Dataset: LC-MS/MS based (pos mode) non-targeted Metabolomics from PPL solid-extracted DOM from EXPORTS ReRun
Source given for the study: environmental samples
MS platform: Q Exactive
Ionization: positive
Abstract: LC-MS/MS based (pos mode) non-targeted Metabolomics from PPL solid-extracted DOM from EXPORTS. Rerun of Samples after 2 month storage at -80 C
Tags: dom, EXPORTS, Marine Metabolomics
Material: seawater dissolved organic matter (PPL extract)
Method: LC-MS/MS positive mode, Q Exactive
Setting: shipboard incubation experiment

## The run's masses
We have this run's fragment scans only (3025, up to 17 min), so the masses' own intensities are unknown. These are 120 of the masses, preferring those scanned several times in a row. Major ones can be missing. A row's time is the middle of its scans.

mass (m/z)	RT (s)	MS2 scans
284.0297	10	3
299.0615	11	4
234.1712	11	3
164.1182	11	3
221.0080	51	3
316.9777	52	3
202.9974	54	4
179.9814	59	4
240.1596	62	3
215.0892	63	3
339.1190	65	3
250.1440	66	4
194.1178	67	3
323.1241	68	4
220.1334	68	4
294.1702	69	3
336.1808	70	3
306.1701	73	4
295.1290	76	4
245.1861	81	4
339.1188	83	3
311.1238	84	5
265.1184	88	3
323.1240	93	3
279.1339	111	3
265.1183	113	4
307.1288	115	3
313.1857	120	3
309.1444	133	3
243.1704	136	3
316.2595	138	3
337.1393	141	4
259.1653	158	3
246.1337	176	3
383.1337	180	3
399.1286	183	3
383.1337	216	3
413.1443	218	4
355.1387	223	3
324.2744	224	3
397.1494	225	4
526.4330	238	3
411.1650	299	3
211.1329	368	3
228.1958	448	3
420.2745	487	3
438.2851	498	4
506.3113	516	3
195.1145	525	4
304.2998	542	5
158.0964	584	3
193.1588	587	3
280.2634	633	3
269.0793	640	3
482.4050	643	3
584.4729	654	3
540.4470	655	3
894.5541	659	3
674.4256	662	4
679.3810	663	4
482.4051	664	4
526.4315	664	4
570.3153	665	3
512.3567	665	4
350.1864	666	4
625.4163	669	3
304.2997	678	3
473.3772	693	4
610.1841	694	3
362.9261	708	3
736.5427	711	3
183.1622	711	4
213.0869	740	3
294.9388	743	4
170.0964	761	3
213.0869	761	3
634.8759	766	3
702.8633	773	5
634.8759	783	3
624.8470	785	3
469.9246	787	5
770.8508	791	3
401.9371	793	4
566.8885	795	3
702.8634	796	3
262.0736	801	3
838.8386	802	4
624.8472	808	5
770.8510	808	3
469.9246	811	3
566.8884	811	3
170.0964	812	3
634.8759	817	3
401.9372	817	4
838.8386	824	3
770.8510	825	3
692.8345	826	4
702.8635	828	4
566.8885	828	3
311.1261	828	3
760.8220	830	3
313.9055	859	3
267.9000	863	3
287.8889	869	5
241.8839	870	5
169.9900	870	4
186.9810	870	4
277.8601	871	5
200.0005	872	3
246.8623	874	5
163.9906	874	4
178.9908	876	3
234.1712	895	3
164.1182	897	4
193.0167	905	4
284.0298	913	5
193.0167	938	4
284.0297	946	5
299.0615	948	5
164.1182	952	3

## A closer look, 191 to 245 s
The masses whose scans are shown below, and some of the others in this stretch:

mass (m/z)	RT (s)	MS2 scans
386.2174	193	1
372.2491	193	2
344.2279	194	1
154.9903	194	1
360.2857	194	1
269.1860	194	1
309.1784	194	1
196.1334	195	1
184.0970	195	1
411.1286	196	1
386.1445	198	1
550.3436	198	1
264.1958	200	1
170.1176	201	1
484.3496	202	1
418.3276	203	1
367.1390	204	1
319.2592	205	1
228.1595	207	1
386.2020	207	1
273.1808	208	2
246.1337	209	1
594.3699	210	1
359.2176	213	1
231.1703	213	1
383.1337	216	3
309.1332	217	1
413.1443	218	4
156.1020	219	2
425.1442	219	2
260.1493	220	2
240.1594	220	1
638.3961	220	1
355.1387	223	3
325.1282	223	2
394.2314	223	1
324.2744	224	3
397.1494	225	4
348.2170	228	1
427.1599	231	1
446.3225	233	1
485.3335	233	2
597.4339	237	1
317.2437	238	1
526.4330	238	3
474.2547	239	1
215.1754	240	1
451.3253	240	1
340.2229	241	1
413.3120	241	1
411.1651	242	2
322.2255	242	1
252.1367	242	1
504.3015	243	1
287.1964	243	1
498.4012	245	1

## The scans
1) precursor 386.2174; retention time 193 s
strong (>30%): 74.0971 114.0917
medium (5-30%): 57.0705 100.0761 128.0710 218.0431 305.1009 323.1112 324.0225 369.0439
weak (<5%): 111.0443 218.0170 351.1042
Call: Tentative composition C19H32NO7+. This spectrum alone may not be enough to confirm it.
Fragment ions: 57.0705: C4H9+ | 74.0971: C4H12N+ | 100.0761: C5H10NO+ | 111.0443: C6H7O2+ | 114.0917: C6H12NO+ | 128.0710: C6H10NO2+

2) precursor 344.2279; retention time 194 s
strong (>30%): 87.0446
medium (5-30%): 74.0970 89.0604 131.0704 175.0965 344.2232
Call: Tentative composition C14H34NO8+.
Fragment ions: 87.0446: C4H7O2+ | 89.0604: C4H9O2+ | 131.0704: C6H11O3+ | 175.0965: C8H15O4+

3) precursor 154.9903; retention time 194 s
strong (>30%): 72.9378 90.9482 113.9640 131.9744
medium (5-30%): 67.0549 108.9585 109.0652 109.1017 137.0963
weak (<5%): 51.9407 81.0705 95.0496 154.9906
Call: Reads as inorganic or metal-containing ion.

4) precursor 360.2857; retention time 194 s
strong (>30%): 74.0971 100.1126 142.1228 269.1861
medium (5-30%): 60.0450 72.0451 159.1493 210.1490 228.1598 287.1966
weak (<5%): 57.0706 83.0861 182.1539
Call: C18H38N3O4+; most likely C18H34N2O4 as [M+NH4]+. No structure assigned. This scan alone may not settle the call.
Fragment ions: 57.0706: C4H9+ | 60.0450: C2H6NO+ | 72.0451: C3H6NO+ | 74.0971: C4H12N+ | 83.0861: C6H11+ | 100.1126: C6H14N+ | 142.1228: C8H16NO+ | 159.1493: C8H19N2O+ | 182.1539: C11H20NO+ loss of C7H18N2O3 | 228.1598: C12H22NO3+ loss of C6H16N2O | 287.1966: C14H27N2O4+ loss of C4H11N

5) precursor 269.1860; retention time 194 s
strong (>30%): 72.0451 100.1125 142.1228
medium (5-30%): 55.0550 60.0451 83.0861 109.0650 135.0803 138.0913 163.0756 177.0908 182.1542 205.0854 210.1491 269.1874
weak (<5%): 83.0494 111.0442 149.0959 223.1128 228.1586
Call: Tentative composition C14H25N2O3+.
Fragment ions: 55.0550: C4H7+ | 60.0451: C2H6NO+ | 72.0451: C3H6NO+ loss of C11H19NO2 | 83.0494: C5H7O+ loss of C9H18N2O2 | 83.0861: C6H11+ loss of C8H14N2O3 | 100.1125: C6H14N+ loss of C8H11NO3 | 109.0650: C7H9O+ loss of C7H16N2O2 | 111.0442: C6H7O2+ loss of C8H18N2O | 135.0803: C9H11O+ loss of C5H14N2O2 | 138.0913: C8H12NO+ loss of C6H13NO2 | 142.1228: C8H16NO+ loss of C6H9NO2 | 149.0959: C10H13O+ loss of C4H12N2O2 | 177.0908: C11H13O2+ | 182.1542: C11H20NO+ loss of C3H5NO2 | 210.1491: C12H20NO2+ loss of C2H5NO | 269.1874: precursor

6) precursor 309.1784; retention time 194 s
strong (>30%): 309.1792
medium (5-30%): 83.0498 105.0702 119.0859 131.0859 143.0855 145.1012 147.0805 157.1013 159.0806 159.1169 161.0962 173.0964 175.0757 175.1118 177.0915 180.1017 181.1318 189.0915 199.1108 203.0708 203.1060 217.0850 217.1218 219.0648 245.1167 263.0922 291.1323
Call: C14H26N2NaO4+; most likely C14H26N2O4 as [M+Na]+. No structure assigned. Another ion of the same compound would help confirm this.
Fragment ions: 83.0498: C5H7O+ | 105.0702: C8H9+ | 119.0859: C9H11+ | 131.0859: C10H11+ | 143.0855: C11H11+ | 145.1012: C11H13+ | 147.0805: C10H11O+ | 157.1013: C12H13+ | 159.0806: C11H11O+ | 159.1169: C12H15+ | 161.0962: C11H13O+ | 173.0964: C12H13O+ | 175.0757: C11H11O2+ | 175.1118: C12H15O+ | 177.0915: C11H13O2+ | 180.1017: C10H14NO2+ | 181.1318: C8H18N2NaO+ loss of C6H8O3 | 189.0915: C12H13O2+ | 309.1792: precursor

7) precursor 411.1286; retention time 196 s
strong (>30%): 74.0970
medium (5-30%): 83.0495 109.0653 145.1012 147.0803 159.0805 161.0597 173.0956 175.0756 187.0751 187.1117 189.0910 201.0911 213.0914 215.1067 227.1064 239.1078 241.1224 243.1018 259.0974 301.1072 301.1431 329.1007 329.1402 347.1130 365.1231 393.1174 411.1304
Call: C19H23O10+; most likely C19H22O10 as [M+H]+. No structure assigned.
Fragment ions: 83.0495: C5H7O+ | 109.0653: C7H9O+ | 145.1012: C11H13+ | 147.0803: C10H11O+ | 159.0805: C11H11O+ | 161.0597: C10H9O2+ | 173.0956: C12H13O+ | 175.0756: C11H11O2+ | 187.0751: C12H11O2+ | 187.1117: C13H15O+ | 189.0910: C12H13O2+ | 201.0911: C13H13O2+ | 213.0914: C14H13O2+ loss of C5H10O8 | 215.1067: C14H15O2+ loss of C5H8O8 | 227.1064: C15H15O2+ loss of C4H8O8 | 239.1078: C16H15O2+ loss of C3H8O8 | 241.1224: C16H17O2+ loss of C3H6O8 | 243.1018: C15H15O3+ loss of C4H8O7 | 259.0974: C15H15O4+ loss of C4H8O6 | 301.1072: C17H17O5+ loss of C2H6O5 | 347.1130: C18H19O7+ loss of CH2O2 + H2O | 365.1231: C18H21O8+ loss of CH2O2 | 411.1304: precursor

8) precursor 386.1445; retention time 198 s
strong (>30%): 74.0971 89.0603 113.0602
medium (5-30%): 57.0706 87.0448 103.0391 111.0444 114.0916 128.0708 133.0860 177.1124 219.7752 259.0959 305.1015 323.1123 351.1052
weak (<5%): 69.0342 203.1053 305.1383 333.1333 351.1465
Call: Tentative composition C17H24NO9+.
Fragment ions: 57.0706: C4H9+ | 69.0342: C4H5O+ | 87.0448: C4H7O2+ | 89.0603: C4H9O2+ | 103.0391: C4H7O3+ | 111.0444: C6H7O2+ | 113.0602: C6H9O2+ | 133.0860: C6H13O3+ | 177.1124: C8H17O4+ | 323.1123: C16H19O7+ loss of CH5NO2

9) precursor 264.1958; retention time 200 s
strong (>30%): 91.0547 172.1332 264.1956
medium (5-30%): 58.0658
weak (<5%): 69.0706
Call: C16H26NO2+; most likely C16H26NO2 as [M]+. No structure assigned.
Possible structures (probability): COC(=O)CCCCC[N+](C)(C)Cc1ccccc1 as [M]+ (in silico): 0.21 | methyl 6-[benzyl(ethyl)amino]hexanoate, CCN(CCCCCC(=O)OC)Cc1ccccc1 as [M+H]+: 0.09 | not listed: 0.70
Fragment ions: 58.0658: C3H8N+ | 69.0706: C5H9+ loss of C11H17NO2 | 91.0547: C7H7+ loss of C9H19NO2 | 172.1332: C9H18NO2+ loss of C7H8 | 264.1956: precursor

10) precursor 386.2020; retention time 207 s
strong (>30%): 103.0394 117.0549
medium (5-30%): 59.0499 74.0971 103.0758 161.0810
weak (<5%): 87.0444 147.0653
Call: Tentative composition C15H32NO10+.
Fragment ions: 59.0499: C3H7O+ | 87.0444: C4H7O2+ | 103.0394: C4H7O3+ | 103.0758: C5H11O2+ | 117.0549: C5H9O3+ | 147.0653: C6H11O4+ | 161.0810: C7H13O4+

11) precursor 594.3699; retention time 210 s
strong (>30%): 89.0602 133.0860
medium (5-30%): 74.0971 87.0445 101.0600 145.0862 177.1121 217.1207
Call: C25H56NO14+; most likely C25H52O14 as [M+NH4]+. No structure assigned. Likely class: Glycerolipids.
Possible structures for C25H52O14 [M+NH4]+ (probability): OCCOCCOCCOCCOCCOCCOCC(O)COCCOCCOCCOCCOCCO (in silico): 0.07 | OCCOCCOCCOCCOCCOCCOCCOCCOCCOCCOCCOCC(O)CO (in silico): 0.05 | COC(O)COCCOCCOCCOCCOCCOCCOCCOCCOCCOCCOCCO: 0.04 | OCCOCCOCCOCCOCCOCCOCCOCC(O)COCCOCCOCCOCCO (in silico): 0.03 | not listed: 0.81
Fragment ions: 87.0445: C4H7O2+ | 89.0602: C4H9O2+ | 101.0600: C5H9O2+ | 133.0860: C6H13O3+ | 145.0862: C7H13O3+ | 177.1121: C8H17O4+

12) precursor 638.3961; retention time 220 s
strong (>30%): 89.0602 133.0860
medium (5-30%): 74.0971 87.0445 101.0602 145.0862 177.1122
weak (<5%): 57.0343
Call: C27H60NO15+; most likely C27H56O15 as [M+NH4]+. No structure assigned. Likely class: Glycerolipids.
Possible structures for C27H56O15 [M+NH4]+ (probability): OCCOCCOCCOCCOCCOCCOCCOCCOCCOCCOCCOCOCCOCCO: 0.11 | OCCOCCOCCOCCOCCOCCOCC(O)COCCOCCOCCOCCOCCOCCO (in silico): 0.10 | not listed: 0.79
Fragment ions: 57.0343: C3H5O+ | 87.0445: C4H7O2+ | 89.0602: C4H9O2+ | 101.0602: C5H9O2+ | 133.0860: C6H13O3+ | 145.0862: C7H13O3+ | 177.1122: C8H17O4+

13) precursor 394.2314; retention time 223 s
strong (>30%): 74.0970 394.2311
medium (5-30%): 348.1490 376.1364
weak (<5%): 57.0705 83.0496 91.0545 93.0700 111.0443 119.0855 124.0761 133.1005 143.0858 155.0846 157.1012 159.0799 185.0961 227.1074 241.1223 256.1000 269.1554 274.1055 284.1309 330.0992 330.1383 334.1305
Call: Ion formula C18H33N3NaO5+; adduct and structure open. Another ion of the same compound would help confirm this.
Fragment ions: 57.0705: C4H9+ | 74.0970: C4H12N+ | 83.0496: C5H7O+ | 91.0545: C7H7+ | 93.0700: C7H9+ | 111.0443: C6H7O2+ | 119.0855: C9H11+ | 124.0761: C7H10NO+ | 143.0858: C11H11+ | 157.1012: C12H13+ | 185.0961: C13H13O+ | 227.1074: C15H15O2+ | 241.1223: C16H17O2+ | 394.2311: precursor

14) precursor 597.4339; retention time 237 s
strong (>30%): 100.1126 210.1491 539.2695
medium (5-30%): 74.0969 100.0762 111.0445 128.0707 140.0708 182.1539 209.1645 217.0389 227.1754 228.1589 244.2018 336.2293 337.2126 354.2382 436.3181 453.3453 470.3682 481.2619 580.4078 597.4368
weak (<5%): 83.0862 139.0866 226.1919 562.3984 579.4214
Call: C30H57N6O6+; most likely C30H56N6O6 as [M+H]+. No structure assigned. Likely class: Fatty Acyls.
Possible structures for C30H56N6O6 [M+H]+ (probability): NC(=O)CCCCC(=O)NCCCCCCNC(=O)CCCCC(=O)NCCCCCCNC(=O)CCCCC(N)=O (in silico): 0.14 | not listed: 0.86
Fragment ions: 74.0969: C4H12N+ | 83.0862: C6H11+ | 100.0762: C5H10NO+ | 100.1126: C6H14N+ | 111.0445: C6H7O2+ | 128.0707: C6H10NO2+ | 139.0866: C7H11N2O+ | 140.0708: C7H10NO2+ | 182.1539: C11H20NO+ | 209.1645: C12H21N2O+ | 210.1491: C12H20NO2+ | 226.1919: C12H24N3O+ | 227.1754: C12H23N2O2+ | 244.2018: C12H26N3O2+ | 336.2293: C18H30N3O3+ | 337.2126: C18H29N2O4+ | 354.2382: C16H30N6O3+• | 436.3181: C24H42N3O4+ loss of C6H15N3O2 | 453.3453: C24H45N4O4+ loss of C6H12N2O2 | 562.3984: C30H52N5O5+ loss of H2O + NH3 | 580.4078: C30H54N5O6+ loss of NH3 | 597.4368: precursor

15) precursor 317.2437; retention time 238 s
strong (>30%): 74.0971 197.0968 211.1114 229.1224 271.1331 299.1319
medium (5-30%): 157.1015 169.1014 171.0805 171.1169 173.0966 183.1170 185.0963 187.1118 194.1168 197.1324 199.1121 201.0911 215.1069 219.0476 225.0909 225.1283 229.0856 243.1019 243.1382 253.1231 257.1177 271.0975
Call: By mass alone: 74.0971 C4H12N+. Formula: undetermined. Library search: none.

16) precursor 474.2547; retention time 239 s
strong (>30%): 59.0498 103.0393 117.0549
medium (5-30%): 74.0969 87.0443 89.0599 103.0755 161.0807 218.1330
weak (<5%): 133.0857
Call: Ion formula C19H40NO12+; adduct and structure open. Likely class: Carboxylic acids and derivatives.
Fragment ions: 59.0498: C3H7O+ | 87.0443: C4H7O2+ | 89.0599: C4H9O2+ | 103.0393: C4H7O3+ | 103.0755: C5H11O2+ | 117.0549: C5H9O3+ | 133.0857: C6H13O3+ | 161.0807: C7H13O4+

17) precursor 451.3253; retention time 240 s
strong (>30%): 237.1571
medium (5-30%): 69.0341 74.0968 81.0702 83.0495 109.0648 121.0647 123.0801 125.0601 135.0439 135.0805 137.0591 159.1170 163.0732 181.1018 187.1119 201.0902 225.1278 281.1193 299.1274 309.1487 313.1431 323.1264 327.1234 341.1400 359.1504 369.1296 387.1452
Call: C22H44N4NaO4+; most likely C11H22N2O2 as [2M+Na]+. No structure assigned. Another ion of the same compound would help confirm this.
Fragment ions: 69.0341: C4H5O+ | 74.0968: C4H12N+ | 81.0702: C6H9+ | 83.0495: C5H7O+ | 109.0648: C7H9O+ | 121.0647: C8H9O+ | 123.0801: C8H11O+ | 125.0601: C7H9O2+ | 135.0439: C8H7O2+ | 135.0805: C9H11O+ | 159.1170: C12H15+ | 163.0732: C8H12NaO2+ | 181.1018: C14H13+ | 187.1119: C13H15O+ | 225.1278: C16H17O+

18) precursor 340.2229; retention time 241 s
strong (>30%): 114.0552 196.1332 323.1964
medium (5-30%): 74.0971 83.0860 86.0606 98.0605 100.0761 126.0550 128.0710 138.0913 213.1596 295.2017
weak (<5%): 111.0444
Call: Tentative composition C17H30N3O4+.
Fragment ions: 74.0971: C4H12N+ | 83.0860: C6H11+ | 86.0606: C4H8NO+ | 98.0605: C5H8NO+ | 100.0761: C5H10NO+ | 111.0444: C6H7O2+ | 114.0552: C5H8NO2+ | 126.0550: C6H8NO2+ | 128.0710: C6H10NO2+ | 138.0913: C8H12NO+ | 196.1332: C11H18NO2+ loss of C6H12N2O2 | 213.1596: C11H21N2O2+ loss of C6H9NO2 | 295.2017: C16H27N2O3+ loss of CH3NO | 323.1964: C17H27N2O4+ loss of NH3

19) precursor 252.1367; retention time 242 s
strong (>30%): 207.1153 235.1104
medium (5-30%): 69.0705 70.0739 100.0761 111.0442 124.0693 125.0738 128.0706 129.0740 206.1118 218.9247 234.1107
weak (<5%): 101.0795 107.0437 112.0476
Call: Neutral losses: NH3 to 235.1104, CH3NO to 207.1153. By mass alone: 100.0761 C5H10NO+, 69.0705 C5H9+. Formula: undetermined. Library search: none.

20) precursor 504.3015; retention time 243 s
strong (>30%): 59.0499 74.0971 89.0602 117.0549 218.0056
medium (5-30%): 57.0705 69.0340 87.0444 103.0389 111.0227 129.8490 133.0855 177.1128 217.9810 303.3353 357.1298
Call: Ion formula C21H46NO12+; adduct and structure open.
Fragment ions: 57.0705: C4H9+ | 59.0499: C3H7O+ | 69.0340: C4H5O+ | 87.0444: C4H7O2+ | 89.0602: C4H9O2+ | 103.0389: C4H7O3+ | 117.0549: C5H9O3+ | 133.0855: C6H13O3+ | 177.1128: C8H17O4+ | 218.0056: C7H6O8+•

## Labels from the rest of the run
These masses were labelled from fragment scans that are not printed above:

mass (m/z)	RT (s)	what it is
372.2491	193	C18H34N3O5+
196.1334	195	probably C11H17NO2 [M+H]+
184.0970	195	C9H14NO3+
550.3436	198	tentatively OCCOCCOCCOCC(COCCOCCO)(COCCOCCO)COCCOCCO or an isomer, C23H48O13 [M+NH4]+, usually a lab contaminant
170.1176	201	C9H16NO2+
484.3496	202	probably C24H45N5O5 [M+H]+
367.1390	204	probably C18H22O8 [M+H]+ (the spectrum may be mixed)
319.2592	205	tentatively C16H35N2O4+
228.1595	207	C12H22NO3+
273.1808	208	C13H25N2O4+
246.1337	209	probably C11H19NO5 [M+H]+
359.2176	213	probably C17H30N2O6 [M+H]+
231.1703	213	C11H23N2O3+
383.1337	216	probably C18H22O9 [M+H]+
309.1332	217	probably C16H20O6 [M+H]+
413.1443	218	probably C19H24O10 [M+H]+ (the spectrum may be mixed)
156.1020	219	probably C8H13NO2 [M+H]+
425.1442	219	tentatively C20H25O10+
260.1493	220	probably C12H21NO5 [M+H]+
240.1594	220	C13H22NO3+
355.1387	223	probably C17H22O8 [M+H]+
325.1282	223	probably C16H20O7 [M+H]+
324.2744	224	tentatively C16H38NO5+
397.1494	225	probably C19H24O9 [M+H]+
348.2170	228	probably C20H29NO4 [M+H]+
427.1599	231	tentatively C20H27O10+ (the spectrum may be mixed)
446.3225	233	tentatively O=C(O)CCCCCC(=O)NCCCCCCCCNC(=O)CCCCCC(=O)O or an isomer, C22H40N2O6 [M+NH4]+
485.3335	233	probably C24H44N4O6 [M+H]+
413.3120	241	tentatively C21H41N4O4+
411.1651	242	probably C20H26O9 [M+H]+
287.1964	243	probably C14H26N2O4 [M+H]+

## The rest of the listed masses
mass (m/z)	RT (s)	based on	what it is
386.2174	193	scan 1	tentatively C19H32NO7+
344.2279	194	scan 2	tentatively C14H34NO8+
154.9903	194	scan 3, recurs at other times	probably an inorganic or metal-containing ion (perhaps background, or a peak's tail)
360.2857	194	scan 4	probably C18H34N2O4 [M+NH4]+
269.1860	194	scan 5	tentatively C14H25N2O3+
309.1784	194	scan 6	probably C14H26N2O4 [M+Na]+
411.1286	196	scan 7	probably C19H22O10 [M+H]+
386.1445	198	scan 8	tentatively C17H24NO9+
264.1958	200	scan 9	probably C16H26NO2 [M]+
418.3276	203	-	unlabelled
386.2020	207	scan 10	tentatively C15H32NO10+, in a PEG-type series, so probably a contaminant
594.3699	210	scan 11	probably C25H52O14 [M+NH4]+, in a PEG-type series, so probably a contaminant
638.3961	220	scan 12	probably C27H56O15 [M+NH4]+, in a PEG-type series, so probably a contaminant
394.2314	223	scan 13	probably C18H33N3NaO5+
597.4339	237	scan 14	probably C30H56N6O6 [M+H]+
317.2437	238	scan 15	unlabelled
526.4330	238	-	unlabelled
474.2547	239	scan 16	C19H40NO12+, in a PEG-type series, so probably a contaminant
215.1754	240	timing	probably [M+H]+ of the molecule that gives 451.3253 (C11H22N2O2)
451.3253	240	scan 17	probably C11H22N2O2 [2M+Na]+
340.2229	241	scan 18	tentatively C17H30N3O4+
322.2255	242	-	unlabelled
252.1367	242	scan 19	unlabelled
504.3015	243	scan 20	C21H46NO12+
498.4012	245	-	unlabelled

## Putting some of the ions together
- At 240 s, 2 masses probably come from one molecule, C11H22N2O2: 451.3253 [2M+Na]+ and 215.1754 [M+H]+.